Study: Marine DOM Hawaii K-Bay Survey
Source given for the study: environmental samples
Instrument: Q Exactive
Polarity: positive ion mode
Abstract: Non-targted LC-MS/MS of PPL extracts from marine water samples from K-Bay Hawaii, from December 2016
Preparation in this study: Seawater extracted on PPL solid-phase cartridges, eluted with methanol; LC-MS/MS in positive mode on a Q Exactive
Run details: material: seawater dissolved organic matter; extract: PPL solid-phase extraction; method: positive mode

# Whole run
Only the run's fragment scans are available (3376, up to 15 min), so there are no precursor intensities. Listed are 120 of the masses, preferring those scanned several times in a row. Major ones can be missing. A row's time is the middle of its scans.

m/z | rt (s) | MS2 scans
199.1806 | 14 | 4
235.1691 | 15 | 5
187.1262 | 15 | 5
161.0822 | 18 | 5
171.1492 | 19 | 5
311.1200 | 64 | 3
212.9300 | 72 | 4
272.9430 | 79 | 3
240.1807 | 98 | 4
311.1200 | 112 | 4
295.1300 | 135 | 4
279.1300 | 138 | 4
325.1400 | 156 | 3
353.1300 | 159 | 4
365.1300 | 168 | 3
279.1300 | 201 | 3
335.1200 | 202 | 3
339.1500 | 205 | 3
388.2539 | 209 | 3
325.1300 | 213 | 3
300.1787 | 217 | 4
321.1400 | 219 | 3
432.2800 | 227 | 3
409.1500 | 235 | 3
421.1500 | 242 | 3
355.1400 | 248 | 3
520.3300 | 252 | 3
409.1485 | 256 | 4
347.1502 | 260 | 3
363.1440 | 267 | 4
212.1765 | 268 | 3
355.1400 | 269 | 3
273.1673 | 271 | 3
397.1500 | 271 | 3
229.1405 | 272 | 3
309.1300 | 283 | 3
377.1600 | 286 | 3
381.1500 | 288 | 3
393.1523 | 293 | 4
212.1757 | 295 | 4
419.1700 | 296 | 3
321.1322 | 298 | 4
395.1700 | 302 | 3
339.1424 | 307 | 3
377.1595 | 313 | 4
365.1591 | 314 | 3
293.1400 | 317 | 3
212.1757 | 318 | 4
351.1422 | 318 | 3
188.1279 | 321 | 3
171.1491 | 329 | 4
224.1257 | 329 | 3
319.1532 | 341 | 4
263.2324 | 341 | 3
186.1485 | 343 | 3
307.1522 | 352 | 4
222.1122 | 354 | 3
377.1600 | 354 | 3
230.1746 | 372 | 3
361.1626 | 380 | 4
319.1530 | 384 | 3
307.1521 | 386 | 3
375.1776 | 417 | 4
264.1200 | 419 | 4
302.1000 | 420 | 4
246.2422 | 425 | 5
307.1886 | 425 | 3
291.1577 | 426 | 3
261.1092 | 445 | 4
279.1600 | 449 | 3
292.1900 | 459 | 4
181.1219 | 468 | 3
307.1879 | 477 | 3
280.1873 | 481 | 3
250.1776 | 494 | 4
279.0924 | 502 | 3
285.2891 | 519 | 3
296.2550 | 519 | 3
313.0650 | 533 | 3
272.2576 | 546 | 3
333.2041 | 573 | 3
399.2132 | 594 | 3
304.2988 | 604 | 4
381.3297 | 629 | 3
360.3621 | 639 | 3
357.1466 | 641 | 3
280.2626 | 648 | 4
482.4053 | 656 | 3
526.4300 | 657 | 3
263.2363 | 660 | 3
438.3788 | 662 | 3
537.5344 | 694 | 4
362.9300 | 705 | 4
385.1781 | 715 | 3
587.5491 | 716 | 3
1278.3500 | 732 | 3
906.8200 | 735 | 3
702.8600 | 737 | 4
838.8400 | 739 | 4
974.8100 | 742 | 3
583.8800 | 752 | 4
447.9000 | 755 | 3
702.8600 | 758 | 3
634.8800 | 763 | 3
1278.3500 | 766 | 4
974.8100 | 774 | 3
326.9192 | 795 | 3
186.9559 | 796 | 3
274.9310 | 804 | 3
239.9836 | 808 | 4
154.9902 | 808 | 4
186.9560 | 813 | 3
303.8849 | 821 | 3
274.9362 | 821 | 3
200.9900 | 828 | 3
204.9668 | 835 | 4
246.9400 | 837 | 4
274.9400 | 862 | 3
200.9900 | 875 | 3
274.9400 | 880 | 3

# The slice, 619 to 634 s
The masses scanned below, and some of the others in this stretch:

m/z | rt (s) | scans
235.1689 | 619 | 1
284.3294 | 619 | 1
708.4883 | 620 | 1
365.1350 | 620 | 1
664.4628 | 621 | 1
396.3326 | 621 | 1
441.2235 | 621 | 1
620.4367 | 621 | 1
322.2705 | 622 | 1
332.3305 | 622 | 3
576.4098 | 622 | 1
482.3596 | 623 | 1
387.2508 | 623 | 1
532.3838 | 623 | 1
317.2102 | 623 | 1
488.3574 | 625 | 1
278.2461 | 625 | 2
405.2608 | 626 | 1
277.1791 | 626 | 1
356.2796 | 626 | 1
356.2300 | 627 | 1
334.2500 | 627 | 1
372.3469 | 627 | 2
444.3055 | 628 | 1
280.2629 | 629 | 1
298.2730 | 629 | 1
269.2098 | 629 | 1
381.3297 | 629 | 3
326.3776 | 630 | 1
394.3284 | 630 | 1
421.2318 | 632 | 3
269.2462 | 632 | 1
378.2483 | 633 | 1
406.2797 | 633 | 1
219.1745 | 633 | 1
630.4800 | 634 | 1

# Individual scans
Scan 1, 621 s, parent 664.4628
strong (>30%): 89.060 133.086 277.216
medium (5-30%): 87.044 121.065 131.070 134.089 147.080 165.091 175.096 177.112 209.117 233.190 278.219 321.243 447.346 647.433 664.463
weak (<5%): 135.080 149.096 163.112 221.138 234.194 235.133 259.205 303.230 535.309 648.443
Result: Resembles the [M+NH4]+ spectrum of Nonoxynol-9 (CCCCCCCCCc1ccc(OCCOCCOCCOCCOCCOCCOCCOCCOCCO)cc1, m/z 634.4525); the precursor differs by +CH2O. So [M+NH4]+ of C34H62O11. The link is tentative.
Peak formulas, by exact mass: 87.044 C4H7O2+; 89.060 C4H9O2+; 121.065 C8H9O+; 131.070 C6H11O3+; 133.086 C6H13O3+; 135.080 C9H11O+; 147.080 C10H11O+; 149.096 C10H13O+; 163.112 C11H15O+; 165.091 C10H13O2+; 175.096 C8H15O4+; 177.112 C8H17O4+; 209.117 C12H17O3+; 221.138 C10H21O5+; 277.216 C18H29O2+; 321.243 C20H33O3+; 664.463 C34H66NO11+ precursor

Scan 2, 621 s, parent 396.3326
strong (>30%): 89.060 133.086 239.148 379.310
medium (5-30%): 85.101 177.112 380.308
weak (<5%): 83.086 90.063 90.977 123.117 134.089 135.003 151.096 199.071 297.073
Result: Ion C20H46NO6+, likely [M+NH4]+ of C20H42O6; structure open. Estimated probability 0.98. Class: Organooxygen compounds.
Structure candidates for C20H42O6 [M+NH4]+, most likely first: 2-[2-[2-[2-(2-decoxyethoxy)ethoxy]ethoxy]ethoxy]ethanol, CCCCCCCCCCOCCOCCOCCOCCOCCO: 45%; CCCCCCC(C)CCOCCOCCOCCOCCOCCO: 7%; CCC(C)CCCCCCOCCOCCOCCOCCOCCO: 6%; CC(C)CCCC(C)CCOCCOCCOCCOCCOCCO: 5%; CC(C)CCCCCCCOCCOCCOCCOCCOCCO: 3%; none of these: 34%
Peak formulas, by exact mass: 85.101 C6H13+; 89.060 C4H9O2+; 123.117 C9H15+; 133.086 C6H13O3+; 177.112 C8H17O4+; 239.148 C10H23O6+

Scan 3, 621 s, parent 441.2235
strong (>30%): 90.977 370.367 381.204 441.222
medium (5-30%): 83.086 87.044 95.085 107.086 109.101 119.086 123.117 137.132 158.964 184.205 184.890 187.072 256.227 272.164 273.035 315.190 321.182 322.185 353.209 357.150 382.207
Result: Losses from the precursor: C2H4O2 to 381.204. Fragments with one fitting formula: 137.132 C10H17+, 123.117 C9H15+, 119.086 C9H11+, 109.101 C8H13+, 107.086 C8H11+, 95.085 C7H11+, 87.044 C4H7O2+, 83.086 C6H11+.

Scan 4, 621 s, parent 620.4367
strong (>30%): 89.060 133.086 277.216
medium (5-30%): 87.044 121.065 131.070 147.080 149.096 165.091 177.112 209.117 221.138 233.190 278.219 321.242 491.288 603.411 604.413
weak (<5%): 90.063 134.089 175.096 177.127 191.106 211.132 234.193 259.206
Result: [M+NH4]+ of C32H58O10; best candidate, uncertain: Igepal CA, CC(C)(C)CC(C)(C)c1ccc(OCCOCCOCCOCCOCCOCCOCCOCCOCCO)cc1. Estimated probability 0.56. Class: Benzene and substituted derivatives.
Structure candidates for C32H58O10 [M+NH4]+, most likely first: Igepal CA, CC(C)(C)CC(C)(C)c1ccc(OCCOCCOCCOCCOCCOCCOCCOCCOCCO)cc1: 56%; CCCCCCCCc1ccc(OCCOCCOCCOCCOCCOCCOCCOCCOCCO)cc1: 13%; none of these: 31%
Peak formulas, by exact mass: 87.044 C4H7O2+; 89.060 C4H9O2+; 121.065 C8H9O+; 131.070 C6H11O3+; 133.086 C6H13O3+; 147.080 C10H11O+; 149.096 C10H13O+; 165.091 C10H13O2+; 175.096 C8H15O4+; 177.112 C8H17O4+; 191.106 C12H15O2+; 209.117 C12H17O3+; 211.132 C12H19O3+; 221.138 C10H21O5+; 233.190 C16H25O+; 259.206 C18H27O+; 277.216 C18H29O2+; 321.242 C20H33O3+; 603.411 C32H59O10+ (NH3 lost)

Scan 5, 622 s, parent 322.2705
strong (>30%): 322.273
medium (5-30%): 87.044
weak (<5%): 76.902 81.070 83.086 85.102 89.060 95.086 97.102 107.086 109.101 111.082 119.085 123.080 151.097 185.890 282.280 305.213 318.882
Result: Fragments with one fitting formula: 119.085 C9H11+, 109.101 C8H13+, 107.086 C8H11+, 95.086 C7H11+, 89.060 C4H9O2+, 87.044 C4H7O2+, 85.102 C6H13+, 83.086 C6H11+, 81.070 C6H9+. Often a marker: 89.060 (polyethylene glycol unit); isomers are possible.

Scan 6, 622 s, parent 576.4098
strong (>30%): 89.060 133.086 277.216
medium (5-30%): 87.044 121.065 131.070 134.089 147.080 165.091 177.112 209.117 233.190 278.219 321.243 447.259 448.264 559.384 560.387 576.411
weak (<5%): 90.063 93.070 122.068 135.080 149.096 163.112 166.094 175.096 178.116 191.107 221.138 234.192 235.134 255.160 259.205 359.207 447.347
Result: [M+NH4]+ of C30H54O9; best candidate, uncertain: Anapoe-X-114, CC(C)(C)CC(C)(C)c1ccc(OCCOCCOCCOCCOCCOCCOCCOCCO)cc1. Estimated probability 0.52.
Structure candidates for C30H54O9 [M+NH4]+, most likely first: Anapoe-X-114, CC(C)(C)CC(C)(C)c1ccc(OCCOCCOCCOCCOCCOCCOCCOCCO)cc1: 52%; CCCCCCCCc1ccc(OCCOCCOCCOCCOCCOCCOCCOCCO)cc1: 11%; none of these: 37%
Peak formulas, by exact mass: 87.044 C4H7O2+; 89.060 C4H9O2+; 121.065 C8H9O+; 131.070 C6H11O3+; 133.086 C6H13O3+; 147.080 C10H11O+; 165.091 C10H13O2+; 177.112 C8H17O4+; 209.117 C12H17O3+; 221.138 C10H21O5+; 233.190 C16H25O+; 277.216 C18H29O2+; 447.259 C22H39O9+; 559.384 C30H55O9+ (NH3 lost); 576.411 C30H58NO9+ precursor

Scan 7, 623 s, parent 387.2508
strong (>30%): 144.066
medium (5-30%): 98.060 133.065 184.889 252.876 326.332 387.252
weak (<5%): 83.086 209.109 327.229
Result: Ion formula C22H36NaO4+; adduct and structure open. This scan alone may not settle the call. Much of the strong signal is not assigned to this ion.

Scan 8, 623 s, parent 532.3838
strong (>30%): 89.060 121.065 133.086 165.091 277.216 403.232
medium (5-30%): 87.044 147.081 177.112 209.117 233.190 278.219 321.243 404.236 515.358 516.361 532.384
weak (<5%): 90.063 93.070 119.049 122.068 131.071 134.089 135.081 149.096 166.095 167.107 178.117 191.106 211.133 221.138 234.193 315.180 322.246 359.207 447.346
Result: Likely CC(C)(C)CC(C)(C)c1ccc(OCCOCCOCCOCCOCCOCCOCCO)cc1 (C28H50O8, [M+NH4]+). Estimated probability 0.76. Class: Benzene and substituted derivatives.
Structure candidates for C28H50O8 [M+NH4]+, most likely first: CC(C)(C)CC(C)(C)c1ccc(OCCOCCOCCOCCOCCOCCOCCO)cc1: 76%; none of these: 24%
Peak formulas, by exact mass: 87.044 C4H7O2+; 93.070 C7H9+; 121.065 C8H9O+; 147.081 C10H11O+; 149.096 C10H13O+; 165.091 C10H13O2+; 209.117 C12H17O3+; 233.190 C16H25O+; 277.216 C18H29O2+; 315.180 C16H27O6+; 403.232 C20H35O8+; 515.358 C28H51O8+ (NH3 lost); 532.384 C28H54NO8+ precursor

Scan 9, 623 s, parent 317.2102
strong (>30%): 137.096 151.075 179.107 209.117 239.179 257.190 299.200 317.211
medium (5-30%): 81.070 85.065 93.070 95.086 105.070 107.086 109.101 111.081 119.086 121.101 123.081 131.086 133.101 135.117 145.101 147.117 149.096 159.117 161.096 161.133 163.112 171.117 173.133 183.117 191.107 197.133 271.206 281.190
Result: Ion formula C20H29O3+; adduct and structure open. Estimated probability 1.00.
Peak formulas, by exact mass: 81.070 C6H9+; 85.065 C5H9O+; 93.070 C7H9+; 95.086 C7H11+; 105.070 C8H9+; 107.086 C8H11+; 109.101 C8H13+; 111.081 C7H11O+; 119.086 C9H11+; 121.101 C9H13+; 123.081 C8H11O+; 131.086 C10H11+; 133.101 C10H13+; 135.117 C10H15+; 137.096 C9H13O+; 145.101 C11H13+; 147.117 C11H15+; 149.096 C10H13O+; 151.075 C9H11O2+; 159.117 C12H15+; 161.096 C11H13O+; 161.133 C12H17+; 163.112 C11H15O+; 171.117 C13H15+; 173.133 C13H17+; 179.107 C11H15O2+; 183.117 C14H15+; 191.107 C12H15O2+; 197.133 C15H17+; 209.117 C12H17O3+; 239.179 C18H23+ (C2H6O3 lost); 257.190 C18H25O+ (C2H4O2 lost); 271.206 C19H27O+ (CH2O2 lost); 281.190 C20H25O+ (2 H2O lost); 299.200 C20H27O2+ (H2O lost); 317.211 C20H29O3+ precursor

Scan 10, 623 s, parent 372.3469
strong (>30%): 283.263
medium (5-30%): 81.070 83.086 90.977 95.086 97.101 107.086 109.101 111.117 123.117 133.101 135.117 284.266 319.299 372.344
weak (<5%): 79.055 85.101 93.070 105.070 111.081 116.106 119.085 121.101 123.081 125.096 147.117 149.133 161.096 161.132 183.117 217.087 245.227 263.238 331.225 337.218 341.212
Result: Best ion formula, uncertain: C22H46NO3+. Estimated probability 0.81.
Peak formulas, by exact mass: 81.070 C6H9+; 83.086 C6H11+; 95.086 C7H11+; 97.101 C7H13+; 107.086 C8H11+; 109.101 C8H13+; 111.117 C8H15+; 119.085 C9H11+; 123.117 C9H15+; 133.101 C10H13+; 135.117 C10H15+; 147.117 C11H15+; 149.133 C11H17+; 161.132 C12H17+; 283.263 C18H35O2+ (C4H11NO lost); 319.299 C22H39O+ (2 H2O + NH3 lost); 372.344 C22H46NO3+ precursor

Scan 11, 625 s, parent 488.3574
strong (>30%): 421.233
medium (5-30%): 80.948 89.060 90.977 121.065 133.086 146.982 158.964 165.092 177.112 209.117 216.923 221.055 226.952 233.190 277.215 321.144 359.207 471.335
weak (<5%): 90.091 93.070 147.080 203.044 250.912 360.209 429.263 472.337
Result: Ion formula C26H50NO7+; adduct and structure open. Much of the strong signal is not assigned to this ion.

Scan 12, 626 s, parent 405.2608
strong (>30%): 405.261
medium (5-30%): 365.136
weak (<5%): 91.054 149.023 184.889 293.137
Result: Best ion formula, uncertain: C22H38NaO5+. This scan alone may not settle the call.

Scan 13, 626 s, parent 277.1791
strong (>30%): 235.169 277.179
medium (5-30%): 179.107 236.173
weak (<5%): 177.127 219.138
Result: Ion C17H25O3+, likely [M+H]+ of C17H24O3; structure open. Estimated probability 0.73.
Structure candidates for C17H24O3 [M+H]+, most likely first: (3,6-ditert-butyl-2-formylphenyl) acetate, CC(=O)Oc1c(C(C)(C)C)ccc(C(C)(C)C)c1C=O: 9%; (2,6-ditert-butyl-4-formylphenyl) acetate, CC(=O)Oc1c(C(C)(C)C)cc(C=O)cc1C(C)(C)C: 4%; CC(=O)OC=C1C=C(C(C)(C)C)C(=O)C(C(C)(C)C)=C1: 3%; none of these: 84%
Peak formulas, by exact mass: 179.107 C11H15O2+ (C6H10O lost); 235.169 C15H23O2+ (C2H2O lost); 277.179 C17H25O3+ precursor

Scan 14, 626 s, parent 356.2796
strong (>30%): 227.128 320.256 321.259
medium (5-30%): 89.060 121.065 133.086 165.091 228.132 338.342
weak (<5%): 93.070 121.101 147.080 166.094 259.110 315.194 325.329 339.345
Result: Best ion formula, uncertain: C20H38NO4+. This scan alone may not settle the call.

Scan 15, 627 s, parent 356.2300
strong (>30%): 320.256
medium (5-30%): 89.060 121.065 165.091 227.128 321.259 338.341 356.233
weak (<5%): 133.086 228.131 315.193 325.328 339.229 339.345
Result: Fragments with one fitting formula: 121.065 C8H9O+, 89.060 C4H9O2+.

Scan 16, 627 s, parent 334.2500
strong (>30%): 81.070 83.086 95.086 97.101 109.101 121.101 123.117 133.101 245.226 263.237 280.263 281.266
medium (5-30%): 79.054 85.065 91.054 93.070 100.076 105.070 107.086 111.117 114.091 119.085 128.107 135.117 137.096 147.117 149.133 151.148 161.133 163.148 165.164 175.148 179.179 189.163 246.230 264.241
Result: Fragments with one fitting formula: 165.164 C12H21+, 163.148 C12H19+, 161.133 C12H17+, 151.148 C11H19+, 149.133 C11H17+, 147.117 C11H15+, 135.117 C10H15+, 133.101 C10H13+, 128.107 C7H14NO+, 123.117 C9H15+, 121.101 C9H13+, 119.085 C9H11+, 114.091 C6H12NO+, 111.117 C8H15+, 109.101 C8H13+, 107.086 C8H11+, 105.070 C8H9+, 100.076 C5H10NO+, 97.101 C7H13+, 95.086 C7H11+, 93.070 C7H9+, 91.054 C7H7+, 85.065 C5H9O+, 83.086 C6H11+, 81.070 C6H9+, 79.054 C6H7+. Often a marker: 91.054 (benzyl or tropylium); isomers are possible.

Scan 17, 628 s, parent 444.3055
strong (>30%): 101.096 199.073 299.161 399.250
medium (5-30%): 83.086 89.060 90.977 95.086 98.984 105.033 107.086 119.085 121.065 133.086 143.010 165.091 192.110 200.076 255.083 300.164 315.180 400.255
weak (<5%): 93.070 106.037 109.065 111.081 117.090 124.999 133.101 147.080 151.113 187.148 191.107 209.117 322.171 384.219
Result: Best ion formula, uncertain: C20H47NO7P+. Estimated probability 0.85.
Peak formulas, by exact mass: 83.086 C6H11+; 89.060 C4H9O2+; 93.070 C7H9+; 95.086 C7H11+; 98.984 H4O4P+; 101.096 C6H13O+; 105.033 C7H5O+; 107.086 C8H11+; 119.085 C9H11+; 121.065 C8H9O+; 133.086 C6H13O3+; 143.010 C2H8O5P+; 165.091 C10H13O2+; 191.107 C12H15O2+; 199.073 C6H16O5P+; 299.161 C12H28O6P+; 399.250 C18H40O7P+ (C2H7N lost)

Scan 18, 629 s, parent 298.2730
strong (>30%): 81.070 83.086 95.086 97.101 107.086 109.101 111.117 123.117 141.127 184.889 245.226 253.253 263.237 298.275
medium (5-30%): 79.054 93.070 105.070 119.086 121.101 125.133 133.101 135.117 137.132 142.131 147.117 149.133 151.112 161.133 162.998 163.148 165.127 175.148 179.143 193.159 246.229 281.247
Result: Ion formula C18H36NO2+; adduct and structure open. Estimated probability 1.00. Class: Fatty Acyls.
Peak formulas, by exact mass: 79.054 C6H7+; 81.070 C6H9+; 83.086 C6H11+; 93.070 C7H9+; 95.086 C7H11+; 97.101 C7H13+; 105.070 C8H9+; 107.086 C8H11+; 109.101 C8H13+; 111.117 C8H15+; 119.086 C9H11+; 121.101 C9H13+; 123.117 C9H15+; 125.133 C9H17+; 133.101 C10H13+; 135.117 C10H15+; 137.132 C10H17+; 141.127 C9H17O+; 147.117 C11H15+; 149.133 C11H17+; 151.112 C10H15O+; 161.133 C12H17+; 163.148 C12H19+; 245.226 C18H29+ (2 H2O + NH3 lost); 253.253 C17H33O+ (CH3NO lost); 263.237 C18H31O+ (H2O + NH3 lost); 281.247 C18H33O2+ (NH3 lost); 298.275 C18H36NO2+ precursor

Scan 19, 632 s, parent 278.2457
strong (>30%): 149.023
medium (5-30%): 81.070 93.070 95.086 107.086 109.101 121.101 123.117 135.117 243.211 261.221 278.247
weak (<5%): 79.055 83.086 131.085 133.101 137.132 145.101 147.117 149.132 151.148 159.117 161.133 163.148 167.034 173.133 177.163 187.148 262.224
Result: Best ion formula, uncertain: C18H32NO+. Much of the strong signal is not assigned to this ion.

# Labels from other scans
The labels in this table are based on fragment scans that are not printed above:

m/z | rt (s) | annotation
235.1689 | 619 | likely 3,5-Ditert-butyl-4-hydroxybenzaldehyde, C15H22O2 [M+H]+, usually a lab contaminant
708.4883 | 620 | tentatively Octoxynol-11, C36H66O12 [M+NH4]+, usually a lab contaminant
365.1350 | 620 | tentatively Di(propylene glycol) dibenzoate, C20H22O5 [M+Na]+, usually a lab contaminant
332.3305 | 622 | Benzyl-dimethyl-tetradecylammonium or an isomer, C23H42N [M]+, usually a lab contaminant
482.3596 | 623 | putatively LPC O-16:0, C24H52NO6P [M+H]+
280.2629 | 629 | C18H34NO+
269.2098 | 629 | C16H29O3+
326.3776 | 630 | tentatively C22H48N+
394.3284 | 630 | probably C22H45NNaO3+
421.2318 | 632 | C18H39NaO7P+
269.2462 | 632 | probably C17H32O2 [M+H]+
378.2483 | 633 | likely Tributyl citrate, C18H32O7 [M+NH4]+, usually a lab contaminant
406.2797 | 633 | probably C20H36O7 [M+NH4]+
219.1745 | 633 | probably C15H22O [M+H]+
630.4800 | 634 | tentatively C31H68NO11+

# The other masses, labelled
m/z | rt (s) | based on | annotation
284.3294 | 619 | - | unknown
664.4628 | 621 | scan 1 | probably C34H62O11 [M+NH4]+, in a PEG-type series, so probably a contaminant
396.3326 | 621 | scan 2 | probably C20H42O6 [M+NH4]+
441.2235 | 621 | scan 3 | unknown
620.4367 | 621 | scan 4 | tentatively Igepal CA, C32H58O10 [M+NH4]+, usually a lab contaminant
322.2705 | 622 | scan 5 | unknown
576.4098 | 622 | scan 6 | tentatively Anapoe-X-114, C30H54O9 [M+NH4]+, usually a lab contaminant
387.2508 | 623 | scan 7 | probably C22H36NaO4+ (the spectrum may be mixed)
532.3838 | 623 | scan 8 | likely CC(C)(C)CC(C)(C)c1ccc(OCCOCCOCCOCCOCCOCCOCCO)cc1, C28H50O8 [M+NH4]+, usually a lab contaminant
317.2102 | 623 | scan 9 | C20H29O3+
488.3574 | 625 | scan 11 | probably C26H50NO7+ (the spectrum may be mixed), in a PEG-type series, so probably a contaminant
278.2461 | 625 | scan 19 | tentatively C18H32NO+ (the spectrum may be mixed)
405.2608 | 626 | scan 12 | tentatively C22H38NaO5+
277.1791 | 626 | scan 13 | probably C17H24O3 [M+H]+
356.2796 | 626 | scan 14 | tentatively C20H38NO4+
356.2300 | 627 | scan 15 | unknown
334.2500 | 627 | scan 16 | unknown
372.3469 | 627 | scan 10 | tentatively C22H46NO3+
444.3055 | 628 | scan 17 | tentatively C20H47NO7P+
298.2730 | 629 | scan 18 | C18H36NO2+
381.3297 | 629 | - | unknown